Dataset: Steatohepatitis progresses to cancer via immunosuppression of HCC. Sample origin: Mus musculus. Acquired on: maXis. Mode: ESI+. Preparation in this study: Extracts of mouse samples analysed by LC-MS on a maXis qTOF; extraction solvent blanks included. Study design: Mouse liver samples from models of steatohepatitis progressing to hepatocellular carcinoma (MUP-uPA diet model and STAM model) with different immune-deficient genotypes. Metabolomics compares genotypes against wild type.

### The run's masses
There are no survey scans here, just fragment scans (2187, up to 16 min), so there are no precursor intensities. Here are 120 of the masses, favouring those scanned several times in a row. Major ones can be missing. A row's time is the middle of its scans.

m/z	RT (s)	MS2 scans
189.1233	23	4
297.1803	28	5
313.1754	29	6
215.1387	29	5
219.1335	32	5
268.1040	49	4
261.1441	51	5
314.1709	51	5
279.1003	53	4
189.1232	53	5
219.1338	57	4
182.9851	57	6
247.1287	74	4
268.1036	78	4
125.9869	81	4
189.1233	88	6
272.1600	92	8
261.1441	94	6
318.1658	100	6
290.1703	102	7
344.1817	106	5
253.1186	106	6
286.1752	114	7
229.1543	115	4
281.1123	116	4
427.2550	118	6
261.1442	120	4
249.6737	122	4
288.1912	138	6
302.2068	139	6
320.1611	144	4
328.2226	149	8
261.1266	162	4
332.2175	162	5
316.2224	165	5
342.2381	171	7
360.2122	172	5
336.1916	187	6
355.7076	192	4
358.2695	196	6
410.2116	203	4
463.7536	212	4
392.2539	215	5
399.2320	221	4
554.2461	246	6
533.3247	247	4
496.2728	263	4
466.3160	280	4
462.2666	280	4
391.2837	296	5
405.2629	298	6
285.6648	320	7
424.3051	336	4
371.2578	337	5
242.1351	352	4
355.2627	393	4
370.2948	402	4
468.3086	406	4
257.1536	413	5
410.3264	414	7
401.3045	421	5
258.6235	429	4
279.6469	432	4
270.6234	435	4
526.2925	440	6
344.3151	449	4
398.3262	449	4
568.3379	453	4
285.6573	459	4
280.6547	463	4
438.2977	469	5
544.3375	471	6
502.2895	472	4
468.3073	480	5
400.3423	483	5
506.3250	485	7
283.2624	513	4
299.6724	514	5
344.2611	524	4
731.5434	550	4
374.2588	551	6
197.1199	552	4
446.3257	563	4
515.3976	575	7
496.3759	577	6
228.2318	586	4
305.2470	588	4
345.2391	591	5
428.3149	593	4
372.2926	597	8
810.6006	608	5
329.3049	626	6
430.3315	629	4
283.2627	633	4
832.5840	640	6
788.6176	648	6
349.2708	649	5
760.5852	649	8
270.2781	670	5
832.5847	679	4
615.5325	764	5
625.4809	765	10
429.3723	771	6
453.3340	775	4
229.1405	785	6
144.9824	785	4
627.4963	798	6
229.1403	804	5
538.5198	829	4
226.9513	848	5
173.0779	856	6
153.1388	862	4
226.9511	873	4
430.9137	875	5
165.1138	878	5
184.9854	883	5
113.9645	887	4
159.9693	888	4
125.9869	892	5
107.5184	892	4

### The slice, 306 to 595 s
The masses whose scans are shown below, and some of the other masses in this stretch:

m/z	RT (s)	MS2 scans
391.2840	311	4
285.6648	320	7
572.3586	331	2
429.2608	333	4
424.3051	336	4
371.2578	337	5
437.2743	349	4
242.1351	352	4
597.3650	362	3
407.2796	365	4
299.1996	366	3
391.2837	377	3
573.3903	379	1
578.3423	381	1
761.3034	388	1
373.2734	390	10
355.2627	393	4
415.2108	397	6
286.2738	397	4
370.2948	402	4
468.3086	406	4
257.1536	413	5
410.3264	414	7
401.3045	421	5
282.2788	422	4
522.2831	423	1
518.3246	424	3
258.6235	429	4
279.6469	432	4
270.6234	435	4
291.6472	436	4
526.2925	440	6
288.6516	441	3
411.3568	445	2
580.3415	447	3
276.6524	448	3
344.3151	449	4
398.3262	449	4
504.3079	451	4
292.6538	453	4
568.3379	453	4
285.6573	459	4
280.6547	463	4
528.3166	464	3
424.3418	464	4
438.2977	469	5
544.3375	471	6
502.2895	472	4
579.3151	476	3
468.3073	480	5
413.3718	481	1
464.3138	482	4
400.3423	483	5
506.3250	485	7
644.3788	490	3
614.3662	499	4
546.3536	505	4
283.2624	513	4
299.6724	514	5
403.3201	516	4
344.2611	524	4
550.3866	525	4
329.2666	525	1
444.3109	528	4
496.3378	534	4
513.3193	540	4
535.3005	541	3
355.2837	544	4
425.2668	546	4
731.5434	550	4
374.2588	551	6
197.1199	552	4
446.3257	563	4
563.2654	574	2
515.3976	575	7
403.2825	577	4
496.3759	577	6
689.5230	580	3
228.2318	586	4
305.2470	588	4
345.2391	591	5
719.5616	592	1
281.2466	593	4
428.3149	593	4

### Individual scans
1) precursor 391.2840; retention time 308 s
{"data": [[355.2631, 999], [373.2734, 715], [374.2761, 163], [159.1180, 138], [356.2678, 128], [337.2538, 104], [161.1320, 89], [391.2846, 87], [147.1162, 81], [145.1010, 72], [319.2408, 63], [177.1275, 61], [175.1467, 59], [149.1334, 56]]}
Composition C24H39O4+; not identified further. Confidence 1.00. Likely class: Steroids and steroid derivatives. Possibly formed in the source.
Peak formulas, by exact mass: 145.1010 C11H13+; 147.1162 C11H15+; 149.1334 C11H17+; 159.1180 C12H15+; 161.1320 C12H17+; 177.1275 C12H17O+; 319.2408 C24H31+; 337.2538 C24H33O+ (loss of 3 H2O); 355.2631 C24H35O2+ (loss of 2 H2O); 373.2734 C24H37O3+ (loss of H2O); 391.2846 C24H39O4+ precursor

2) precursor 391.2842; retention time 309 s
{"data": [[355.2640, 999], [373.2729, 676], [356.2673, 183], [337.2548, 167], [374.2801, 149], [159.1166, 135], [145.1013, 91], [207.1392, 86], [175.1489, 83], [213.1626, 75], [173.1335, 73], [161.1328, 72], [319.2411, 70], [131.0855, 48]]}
Composition C24H39O4+; not identified further. Confidence 1.00. Likely class: Steroids and steroid derivatives.
Peak formulas, by exact mass: 131.0855 C10H11+; 145.1013 C11H13+; 159.1166 C12H15+; 161.1328 C12H17+; 173.1335 C13H17+; 175.1489 C13H19+; 319.2411 C24H31+; 355.2640 C24H35O2+ (loss of 2 H2O); 373.2729 C24H37O3+ (loss of H2O); 374.2801 C24H38O3+•

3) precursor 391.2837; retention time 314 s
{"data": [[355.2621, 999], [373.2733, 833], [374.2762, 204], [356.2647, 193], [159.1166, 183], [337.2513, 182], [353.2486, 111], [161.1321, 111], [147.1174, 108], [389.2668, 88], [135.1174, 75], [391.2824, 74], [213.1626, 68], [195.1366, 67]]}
Composition C24H39O4+; not identified further. Confidence 1.00. Likely class: Steroids and steroid derivatives.
Peak formulas, by exact mass: 135.1174 C10H15+; 147.1174 C11H15+; 159.1166 C12H15+; 161.1321 C12H17+; 337.2513 C24H33O+ (loss of 3 H2O); 355.2621 C24H35O2+ (loss of 2 H2O); 373.2733 C24H37O3+ (loss of H2O); 391.2824 C24H39O4+ precursor

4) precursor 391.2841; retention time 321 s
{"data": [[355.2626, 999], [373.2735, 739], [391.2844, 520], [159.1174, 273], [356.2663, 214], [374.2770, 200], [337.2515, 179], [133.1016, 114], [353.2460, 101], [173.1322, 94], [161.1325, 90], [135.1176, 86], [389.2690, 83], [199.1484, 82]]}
Composition C24H39O4+; not identified further. Confidence 1.00. Likely class: Steroids and steroid derivatives.
Peak formulas, by exact mass: 133.1016 C10H13+; 135.1176 C10H15+; 159.1174 C12H15+; 161.1325 C12H17+; 173.1322 C13H17+; 199.1484 C15H19+; 337.2515 C24H33O+ (loss of 3 H2O); 355.2626 C24H35O2+ (loss of 2 H2O); 373.2735 C24H37O3+ (loss of H2O); 391.2844 C24H39O4+ precursor

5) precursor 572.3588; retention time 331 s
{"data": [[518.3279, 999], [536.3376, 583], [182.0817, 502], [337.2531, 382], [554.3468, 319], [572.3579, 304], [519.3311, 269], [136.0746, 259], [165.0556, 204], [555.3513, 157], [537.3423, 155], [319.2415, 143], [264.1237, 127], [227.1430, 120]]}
C33H49NO7, [M+H]+: Tyr-CA or an isomer (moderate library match). CC(CCC(=O)NC(Cc1ccc(O)cc1)C(=O)O)C1CCC2C3C(O)CC4CC(O)CCC4(C)C3CC(O)C12C.
Peak formulas, by exact mass: 165.0556 C9H9O3+; 182.0817 C9H12NO3+; 227.1430 C16H19O+; 264.1237 C14H18NO4+; 319.2415 C24H31+; 337.2531 C24H33O+; 518.3279 C33H44NO4+ (loss of 3 H2O); 536.3376 C33H46NO5+ (loss of 2 H2O); 572.3579 C33H50NO7+ precursor

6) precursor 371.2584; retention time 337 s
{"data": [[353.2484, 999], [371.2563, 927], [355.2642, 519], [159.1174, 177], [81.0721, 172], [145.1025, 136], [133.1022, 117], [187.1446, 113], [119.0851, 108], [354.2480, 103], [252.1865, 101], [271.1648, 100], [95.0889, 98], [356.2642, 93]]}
Composition C24H35O3+; not identified further. Confidence 0.99.
Peak formulas, by exact mass: 119.0851 C9H11+; 133.1022 C10H13+; 159.1174 C12H15+; 252.1865 C19H24+•; 353.2484 C24H33O2+ (loss of H2O); 371.2563 C24H35O3+ precursor

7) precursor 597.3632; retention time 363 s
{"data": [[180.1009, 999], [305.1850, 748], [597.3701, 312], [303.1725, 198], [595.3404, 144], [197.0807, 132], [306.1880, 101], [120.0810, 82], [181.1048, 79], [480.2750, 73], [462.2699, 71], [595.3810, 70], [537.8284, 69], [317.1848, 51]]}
Tentatively Stercobilinogen, CCC1C(=O)NC(Cc2[nH]c(Cc3[nH]c(CC4NC(=O)C(C)C4CC)c(C)c3CCC(=O)O)c(CCC(=O)O)c2C)C1C (C33H48N4O6, [M+H]+). Confidence 0.68. Likely class: Tetrapyrroles and derivatives.
Peak formulas, by exact mass: 120.0810 C8H10N+; 180.1009 C8H12N4O+•; 197.0807 C10H13O4+; 303.1725 C20H21N3+•; 305.1850 C17H25N2O3+; 317.1848 C18H25N2O3+; 480.2750 C29H38NO5+; 597.3701 C33H49N4O6+ precursor
Chance of each structure for C33H48N4O6 [M+H]+: Stercobilinogen, CCC1C(=O)NC(Cc2[nH]c(Cc3[nH]c(CC4NC(=O)C(C)C4CC)c(C)c3CCC(=O)O)c(CCC(=O)O)c2C)C1C (68%); something else (32%)

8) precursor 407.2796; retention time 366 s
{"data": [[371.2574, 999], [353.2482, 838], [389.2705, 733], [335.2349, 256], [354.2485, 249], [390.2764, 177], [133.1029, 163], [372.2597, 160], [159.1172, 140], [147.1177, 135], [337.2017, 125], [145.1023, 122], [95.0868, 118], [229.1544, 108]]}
Composition C24H39O5+; not identified further. Confidence 1.00.
Peak formulas, by exact mass: 145.1023 C11H13+; 147.1177 C11H15+; 159.1172 C12H15+; 337.2017 C19H29O5+ (loss of C5H10); 353.2482 C24H33O2+ (loss of 3 H2O); 371.2574 C24H35O3+ (loss of 2 H2O); 389.2705 C24H37O4+ (loss of H2O)

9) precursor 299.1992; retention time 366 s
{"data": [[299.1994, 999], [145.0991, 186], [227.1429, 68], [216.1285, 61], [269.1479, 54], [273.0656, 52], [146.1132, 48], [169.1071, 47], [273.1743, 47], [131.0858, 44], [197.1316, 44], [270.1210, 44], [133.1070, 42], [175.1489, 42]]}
Composition C20H27O2+; not identified further. This scan alone may not settle the call.

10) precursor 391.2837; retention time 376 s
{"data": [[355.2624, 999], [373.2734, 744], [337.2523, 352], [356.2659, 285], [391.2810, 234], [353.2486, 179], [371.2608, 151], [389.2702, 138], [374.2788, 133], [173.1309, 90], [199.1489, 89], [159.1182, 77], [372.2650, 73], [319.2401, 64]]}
Level 3: C24H38O4 | [M+H]+ | 3a,7k-chenodeoxy-cholic-acid or isomer | CC(CCC(=O)O)C1CCC2C3C(=O)CC4CC(O)CCC4(C)C3CCC12C. Class: Lipids and lipid-like molecules / Steroids and steroid derivatives.
Peak formulas, by exact mass: 199.1489 C15H19+; 337.2523 C24H33O+ (loss of 3 H2O); 355.2624 C24H35O2+ (loss of 2 H2O); 373.2734 C24H37O3+ (loss of H2O); 391.2810 C24H39O4+ precursor

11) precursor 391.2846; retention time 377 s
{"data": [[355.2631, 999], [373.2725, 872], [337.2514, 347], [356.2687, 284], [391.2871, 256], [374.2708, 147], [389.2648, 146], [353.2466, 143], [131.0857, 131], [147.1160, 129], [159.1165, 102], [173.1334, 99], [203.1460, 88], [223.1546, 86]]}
Level 3: C24H38O4 | [M+H]+ | 3a,7k-chenodeoxy-cholic-acid or isomer | CC(CCC(=O)O)C1CCC2C3C(=O)CC4CC(O)CCC4(C)C3CCC12C. Compound class: Steroids and steroid derivatives.
Peak formulas, by exact mass: 159.1165 C12H15+; 173.1334 C13H17+; 337.2514 C24H33O+ (loss of 3 H2O); 355.2631 C24H35O2+ (loss of 2 H2O); 373.2725 C24H37O3+ (loss of H2O); 391.2871 C24H39O4+ precursor

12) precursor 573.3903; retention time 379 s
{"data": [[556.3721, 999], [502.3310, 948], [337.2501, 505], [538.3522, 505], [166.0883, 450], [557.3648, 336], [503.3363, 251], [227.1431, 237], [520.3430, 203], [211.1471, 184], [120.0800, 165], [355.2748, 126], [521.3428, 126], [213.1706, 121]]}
Likely formula C33H49NO6 ([M+NH4]+, ion C33H53N2O6+). Confidence 0.79. Likely class: Steroids and steroid derivatives.
Peak formulas, by exact mass: 120.0800 C8H10N+; 227.1431 C16H19O+; 337.2501 C19H33N2O3+; 355.2748 C23H35N2O+; 502.3310 C33H44NO3+; 520.3430 C33H46NO4+ (loss of 2 H2O + NH3); 538.3522 C33H48NO5+ (loss of H2O + NH3)
Chance of each structure for C33H49NO6 [M+NH4]+: CCOC(=O)c1ccc(NC(=O)CCC(C)C2CCC3C4C(O)CC5CC(O)CCC5(C)C4CC(O)C23C)cc1 (22%); Phe-CA, CC(CCC(=O)NC(Cc1ccccc1)C(=O)O)C1CCC2C3C(O)CC4CC(O)CCC4(C)C3CC(O)C12C (14%); COC(=O)C(NC(=O)CCC(C)C1CCC2C3C(O)CC4CC(O)CCC4(C)C3CC(O)C12C)c1ccccc1 (8%); CCOC(=O)c1cccc(NC(=O)CCC(C)C2CCC3C4C(O)CC5CC(O)CCC5(C)C4CC(O)C23C)c1 (7%); something else (49%)

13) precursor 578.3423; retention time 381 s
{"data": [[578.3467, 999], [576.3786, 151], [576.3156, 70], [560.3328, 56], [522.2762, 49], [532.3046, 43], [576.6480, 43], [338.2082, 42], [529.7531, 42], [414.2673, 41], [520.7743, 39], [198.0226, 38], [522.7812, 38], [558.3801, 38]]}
Tentative composition C33H49NNaO6+. Another ion of the same compound would help confirm this.

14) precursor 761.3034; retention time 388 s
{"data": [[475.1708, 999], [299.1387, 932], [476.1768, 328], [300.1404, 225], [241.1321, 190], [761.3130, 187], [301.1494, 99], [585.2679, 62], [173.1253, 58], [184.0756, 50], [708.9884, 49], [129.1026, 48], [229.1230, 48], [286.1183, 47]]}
Tentative composition C39H45N4O12+. Confidence 0.69.
Peak formulas, by exact mass: 129.1026 C6H13N2O+; 184.0756 C12H10NO+; 229.1230 C15H17O2+; 241.1321 C12H19NO4+•; 286.1183 C15H16N3O3+; 299.1387 C17H19N2O3+; 475.1708 C23H27N2O9+

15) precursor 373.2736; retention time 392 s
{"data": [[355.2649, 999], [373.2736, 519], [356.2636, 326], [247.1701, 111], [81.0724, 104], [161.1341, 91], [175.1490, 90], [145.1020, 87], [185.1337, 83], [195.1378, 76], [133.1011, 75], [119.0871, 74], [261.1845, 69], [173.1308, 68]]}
Composition C24H37O3+; not identified further. Confidence 1.00. Likely class: Steroids and steroid derivatives.
Peak formulas, by exact mass: 133.1011 C10H13+; 145.1020 C11H13+; 175.1490 C13H19+; 195.1378 C12H19O2+; 247.1701 C16H23O2+; 261.1845 C17H25O2+; 355.2649 C24H35O2+ (loss of H2O); 373.2736 C24H37O3+ precursor

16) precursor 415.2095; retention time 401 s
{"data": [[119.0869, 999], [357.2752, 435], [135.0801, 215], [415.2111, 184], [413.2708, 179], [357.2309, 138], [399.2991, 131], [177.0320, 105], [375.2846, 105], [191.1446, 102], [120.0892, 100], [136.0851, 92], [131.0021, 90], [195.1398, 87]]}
Tentative composition C24H31O6+. This scan alone may not settle the call.

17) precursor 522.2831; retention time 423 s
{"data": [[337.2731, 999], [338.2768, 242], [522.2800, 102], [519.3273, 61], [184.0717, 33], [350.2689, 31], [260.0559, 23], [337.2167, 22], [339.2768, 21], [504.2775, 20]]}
Tentative composition C24H45NO9P+. This scan alone may not settle the call. Confidence 0.72.
Peak formulas, by exact mass: 337.2731 C21H37O3+; 522.2800 C24H45NO9P+ precursor

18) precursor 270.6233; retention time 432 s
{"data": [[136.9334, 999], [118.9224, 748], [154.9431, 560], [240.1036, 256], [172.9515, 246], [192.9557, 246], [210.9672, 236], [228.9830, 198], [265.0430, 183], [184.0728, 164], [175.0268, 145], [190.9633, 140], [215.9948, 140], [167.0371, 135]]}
Likely inorganic or metal-containing ion. This scan alone may not settle the call. Confidence 0.78.

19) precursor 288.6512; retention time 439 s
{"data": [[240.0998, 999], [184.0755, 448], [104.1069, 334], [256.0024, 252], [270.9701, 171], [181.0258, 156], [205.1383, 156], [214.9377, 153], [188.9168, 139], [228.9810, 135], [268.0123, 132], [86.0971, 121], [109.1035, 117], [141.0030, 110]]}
By mass alone: 86.0971 C5H12N+. Formula: undetermined. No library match.

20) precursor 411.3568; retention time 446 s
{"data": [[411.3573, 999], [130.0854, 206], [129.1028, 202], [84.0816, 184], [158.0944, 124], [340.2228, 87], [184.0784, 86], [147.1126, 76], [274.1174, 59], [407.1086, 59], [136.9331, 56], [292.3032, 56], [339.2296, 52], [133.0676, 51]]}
Likely formula C24H46N2O3 ([M+H]+, ion C24H47N2O3+).

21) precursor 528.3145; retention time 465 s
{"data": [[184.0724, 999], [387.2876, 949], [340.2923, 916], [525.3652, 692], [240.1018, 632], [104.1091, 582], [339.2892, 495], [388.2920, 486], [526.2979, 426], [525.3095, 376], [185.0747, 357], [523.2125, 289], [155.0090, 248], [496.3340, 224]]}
Formula: undetermined. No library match.

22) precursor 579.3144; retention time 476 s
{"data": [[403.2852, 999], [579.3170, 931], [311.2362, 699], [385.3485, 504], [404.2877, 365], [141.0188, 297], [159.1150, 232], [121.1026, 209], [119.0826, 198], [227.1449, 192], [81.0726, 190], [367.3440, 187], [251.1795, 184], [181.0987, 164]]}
By mass alone: 141.0188 C6H5O4+. Formula: undetermined. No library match.

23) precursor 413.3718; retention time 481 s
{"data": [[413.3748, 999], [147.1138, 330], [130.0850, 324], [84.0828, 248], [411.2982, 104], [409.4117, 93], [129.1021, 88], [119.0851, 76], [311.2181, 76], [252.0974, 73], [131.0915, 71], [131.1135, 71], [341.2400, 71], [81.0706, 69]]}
[M+H]+ of C24H48N2O3; a weak lead is Lys-C18:0, CCCCCCCCCCCCCCCCCC(=O)NC(CCCCN)C(=O)O or something close to it.

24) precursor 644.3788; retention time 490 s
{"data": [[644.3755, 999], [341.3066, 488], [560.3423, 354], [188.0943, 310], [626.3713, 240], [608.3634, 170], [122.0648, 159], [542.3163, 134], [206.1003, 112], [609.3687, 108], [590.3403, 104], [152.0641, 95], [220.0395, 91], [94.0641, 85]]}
Composition C29H59NO12P+; not identified further. This scan alone may not settle the call.

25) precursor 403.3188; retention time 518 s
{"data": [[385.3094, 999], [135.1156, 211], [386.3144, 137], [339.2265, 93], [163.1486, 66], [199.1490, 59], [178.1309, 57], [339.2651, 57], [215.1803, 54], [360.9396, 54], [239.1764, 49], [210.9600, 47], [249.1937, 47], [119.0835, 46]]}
Tentative composition C26H43O3+. Confidence 0.55.
Peak formulas, by exact mass: 163.1486 C12H19+; 199.1490 C15H19+; 215.1803 C16H23+; 385.3094 C26H41O2+ (loss of H2O)

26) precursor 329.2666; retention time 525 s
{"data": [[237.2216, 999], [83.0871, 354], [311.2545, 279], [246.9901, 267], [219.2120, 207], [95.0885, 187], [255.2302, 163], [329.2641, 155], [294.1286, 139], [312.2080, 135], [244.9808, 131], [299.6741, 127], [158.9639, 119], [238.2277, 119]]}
Composition C19H37O4+; not identified further. This scan alone may not settle the call.

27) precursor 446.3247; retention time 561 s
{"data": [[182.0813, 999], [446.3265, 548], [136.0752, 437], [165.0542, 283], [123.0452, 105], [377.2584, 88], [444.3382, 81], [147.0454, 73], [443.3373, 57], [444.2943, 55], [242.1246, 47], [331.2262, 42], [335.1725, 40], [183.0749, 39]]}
Composition C27H44NO4+; not identified further. Confidence 0.97. Likely class: Carboxylic acids and derivatives. This scan alone may not settle the call.
Peak formulas, by exact mass: 136.0752 C8H10NO+; 165.0542 C9H9O3+; 182.0813 C9H12NO3+; 331.2262 C21H31O3+; 446.3265 C27H44NO4+ precursor

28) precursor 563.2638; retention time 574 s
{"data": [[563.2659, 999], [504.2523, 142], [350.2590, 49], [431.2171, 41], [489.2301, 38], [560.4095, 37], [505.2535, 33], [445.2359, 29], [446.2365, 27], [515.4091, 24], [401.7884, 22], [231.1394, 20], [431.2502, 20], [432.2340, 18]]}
Tentative composition C34H35N4O4+. Confidence 0.66. Likely class: Tetrapyrroles and derivatives.
Peak formulas, by exact mass: 431.2502 C31H31N2+; 432.2340 C31H30NO+; 446.2365 C31H30N2O+•; 489.2301 C31H29N4O2+ (loss of C3H6O2); 563.2659 C34H35N4O4+ precursor
Chance of each structure for C34H34N4O4 [M+H]+: C=CC1=C(C)c2cc3[nH]c(cc4nc(cc5[nH]c(cc1n2)c(C)c5CCC(=O)O)C(CCOC=O)=C4C)c(C)c3C=C (7%); C=Cc1c(C)c2cc3[nH]c(cc4nc(cc5nc(cc1[nH]2)C(C)=C5CCC(=O)O)C(CCOC=O)=C4C)c(C)c3C=C (4%); something else (89%)

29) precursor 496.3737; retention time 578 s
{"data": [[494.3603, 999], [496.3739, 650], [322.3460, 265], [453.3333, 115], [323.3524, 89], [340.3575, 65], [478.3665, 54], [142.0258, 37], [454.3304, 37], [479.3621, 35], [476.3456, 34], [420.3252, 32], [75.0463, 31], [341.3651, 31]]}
Composition C25H55NO6P+; not identified further.

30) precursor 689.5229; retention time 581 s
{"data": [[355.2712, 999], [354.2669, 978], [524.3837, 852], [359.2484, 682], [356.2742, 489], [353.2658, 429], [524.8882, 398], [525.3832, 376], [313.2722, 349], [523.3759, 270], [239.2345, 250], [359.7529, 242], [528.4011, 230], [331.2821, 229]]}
Tentative composition C37H74N2O7P+. Another ion of the same compound would help confirm this.

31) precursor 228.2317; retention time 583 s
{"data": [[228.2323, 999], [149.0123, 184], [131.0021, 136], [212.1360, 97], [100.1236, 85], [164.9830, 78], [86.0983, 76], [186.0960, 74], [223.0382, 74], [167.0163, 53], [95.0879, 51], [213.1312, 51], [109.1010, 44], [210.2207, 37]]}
Tentative composition C14H30NO+. This scan alone may not settle the call.

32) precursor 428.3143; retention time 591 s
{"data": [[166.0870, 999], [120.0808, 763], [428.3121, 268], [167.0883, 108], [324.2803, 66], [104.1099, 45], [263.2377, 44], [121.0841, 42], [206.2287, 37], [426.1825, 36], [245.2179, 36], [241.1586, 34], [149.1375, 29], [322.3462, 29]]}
Tentatively the lipid FA 18:2 amide of phenylalanine (C27H41NO3, [M+H]+). Confidence 0.65.
Peak formulas, by exact mass: 120.0808 C8H10N+; 166.0870 C9H12NO2+; 263.2377 C18H31O+; 428.3121 C27H42NO3+ precursor

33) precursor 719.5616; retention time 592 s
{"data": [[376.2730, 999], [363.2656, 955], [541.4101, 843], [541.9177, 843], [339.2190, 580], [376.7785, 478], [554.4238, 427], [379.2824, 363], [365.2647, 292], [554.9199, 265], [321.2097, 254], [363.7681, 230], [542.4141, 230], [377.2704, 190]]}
Formula: undetermined. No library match.

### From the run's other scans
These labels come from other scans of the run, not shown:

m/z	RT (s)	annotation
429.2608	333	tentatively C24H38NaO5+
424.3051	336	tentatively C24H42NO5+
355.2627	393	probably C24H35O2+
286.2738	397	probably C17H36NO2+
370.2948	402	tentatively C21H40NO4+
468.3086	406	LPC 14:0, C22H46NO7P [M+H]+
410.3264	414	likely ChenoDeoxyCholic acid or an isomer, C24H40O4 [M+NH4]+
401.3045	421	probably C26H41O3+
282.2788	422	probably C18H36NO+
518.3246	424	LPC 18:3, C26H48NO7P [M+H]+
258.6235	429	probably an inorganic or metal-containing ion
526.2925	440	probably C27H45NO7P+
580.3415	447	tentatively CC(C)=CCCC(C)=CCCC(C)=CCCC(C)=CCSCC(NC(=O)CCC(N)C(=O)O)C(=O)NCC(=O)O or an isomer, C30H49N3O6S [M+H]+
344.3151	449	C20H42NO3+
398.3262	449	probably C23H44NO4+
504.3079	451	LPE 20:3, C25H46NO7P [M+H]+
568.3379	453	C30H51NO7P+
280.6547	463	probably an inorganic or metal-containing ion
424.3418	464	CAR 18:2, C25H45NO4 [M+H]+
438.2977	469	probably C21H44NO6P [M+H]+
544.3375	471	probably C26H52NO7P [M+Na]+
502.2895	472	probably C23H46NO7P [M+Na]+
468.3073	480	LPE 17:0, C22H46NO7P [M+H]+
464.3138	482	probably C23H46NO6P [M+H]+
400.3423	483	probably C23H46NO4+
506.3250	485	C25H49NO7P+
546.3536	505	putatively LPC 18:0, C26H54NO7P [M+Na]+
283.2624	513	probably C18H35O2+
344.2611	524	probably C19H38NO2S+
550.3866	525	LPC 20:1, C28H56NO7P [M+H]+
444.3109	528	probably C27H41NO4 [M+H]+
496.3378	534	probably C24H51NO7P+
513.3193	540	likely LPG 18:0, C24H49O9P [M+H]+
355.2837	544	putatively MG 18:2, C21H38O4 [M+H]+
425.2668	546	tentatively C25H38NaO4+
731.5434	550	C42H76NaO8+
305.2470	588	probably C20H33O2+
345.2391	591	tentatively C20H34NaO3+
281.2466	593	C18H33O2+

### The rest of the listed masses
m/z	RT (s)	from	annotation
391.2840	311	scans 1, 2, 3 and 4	C24H39O4+
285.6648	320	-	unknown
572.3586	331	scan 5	tentatively Tyr-CA or an isomer, C33H49NO7 [M+H]+
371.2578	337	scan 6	C24H35O3+
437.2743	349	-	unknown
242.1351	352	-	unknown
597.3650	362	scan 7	tentatively Stercobilinogen, C33H48N4O6 [M+H]+
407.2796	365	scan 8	C24H39O5+
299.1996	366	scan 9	probably C20H27O2+
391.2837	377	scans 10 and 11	tentatively 3a,7k-chenodeoxy-cholic-acid or an isomer, C24H38O4 [M+H]+
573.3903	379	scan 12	probably C33H49NO6 [M+NH4]+
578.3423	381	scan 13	tentatively C33H49NNaO6+
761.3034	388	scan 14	tentatively C39H45N4O12+
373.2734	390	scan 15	C24H37O3+
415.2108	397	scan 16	tentatively C24H31O6+
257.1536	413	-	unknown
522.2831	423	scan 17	tentatively C24H45NO9P+
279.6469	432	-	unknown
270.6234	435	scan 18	probably an inorganic or metal-containing ion
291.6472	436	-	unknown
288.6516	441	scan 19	unknown
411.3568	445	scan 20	probably C24H46N2O3 [M+H]+
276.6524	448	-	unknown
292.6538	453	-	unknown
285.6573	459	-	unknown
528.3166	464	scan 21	unknown
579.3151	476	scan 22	unknown
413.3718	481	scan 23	tentatively Lys-C18:0 or an isomer, C24H48N2O3 [M+H]+
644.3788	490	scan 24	probably C29H59NO12P+
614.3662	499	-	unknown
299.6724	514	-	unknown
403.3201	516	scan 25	tentatively C26H43O3+
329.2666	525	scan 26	probably C19H37O4+
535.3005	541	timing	probably [M+Na]+ of the molecule that gives 513.3193 (likely LPG 18:0)
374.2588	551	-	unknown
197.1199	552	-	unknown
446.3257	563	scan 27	probably C27H44NO4+
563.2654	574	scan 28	tentatively C34H35N4O4+
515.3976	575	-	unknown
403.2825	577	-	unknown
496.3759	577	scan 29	probably C25H55NO6P+
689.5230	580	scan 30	tentatively C37H74N2O7P+
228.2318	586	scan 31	tentatively C14H30NO+
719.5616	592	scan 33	unknown
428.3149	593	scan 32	tentatively FA 18:2 amide of phenylalanine, C27H41NO3 [M+H]+

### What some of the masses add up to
- At 540 s, 2 masses probably come from one molecule, likely LPG 18:0 (C24H49O9P): 513.3193 [M+H]+ and 535.3005 [M+Na]+.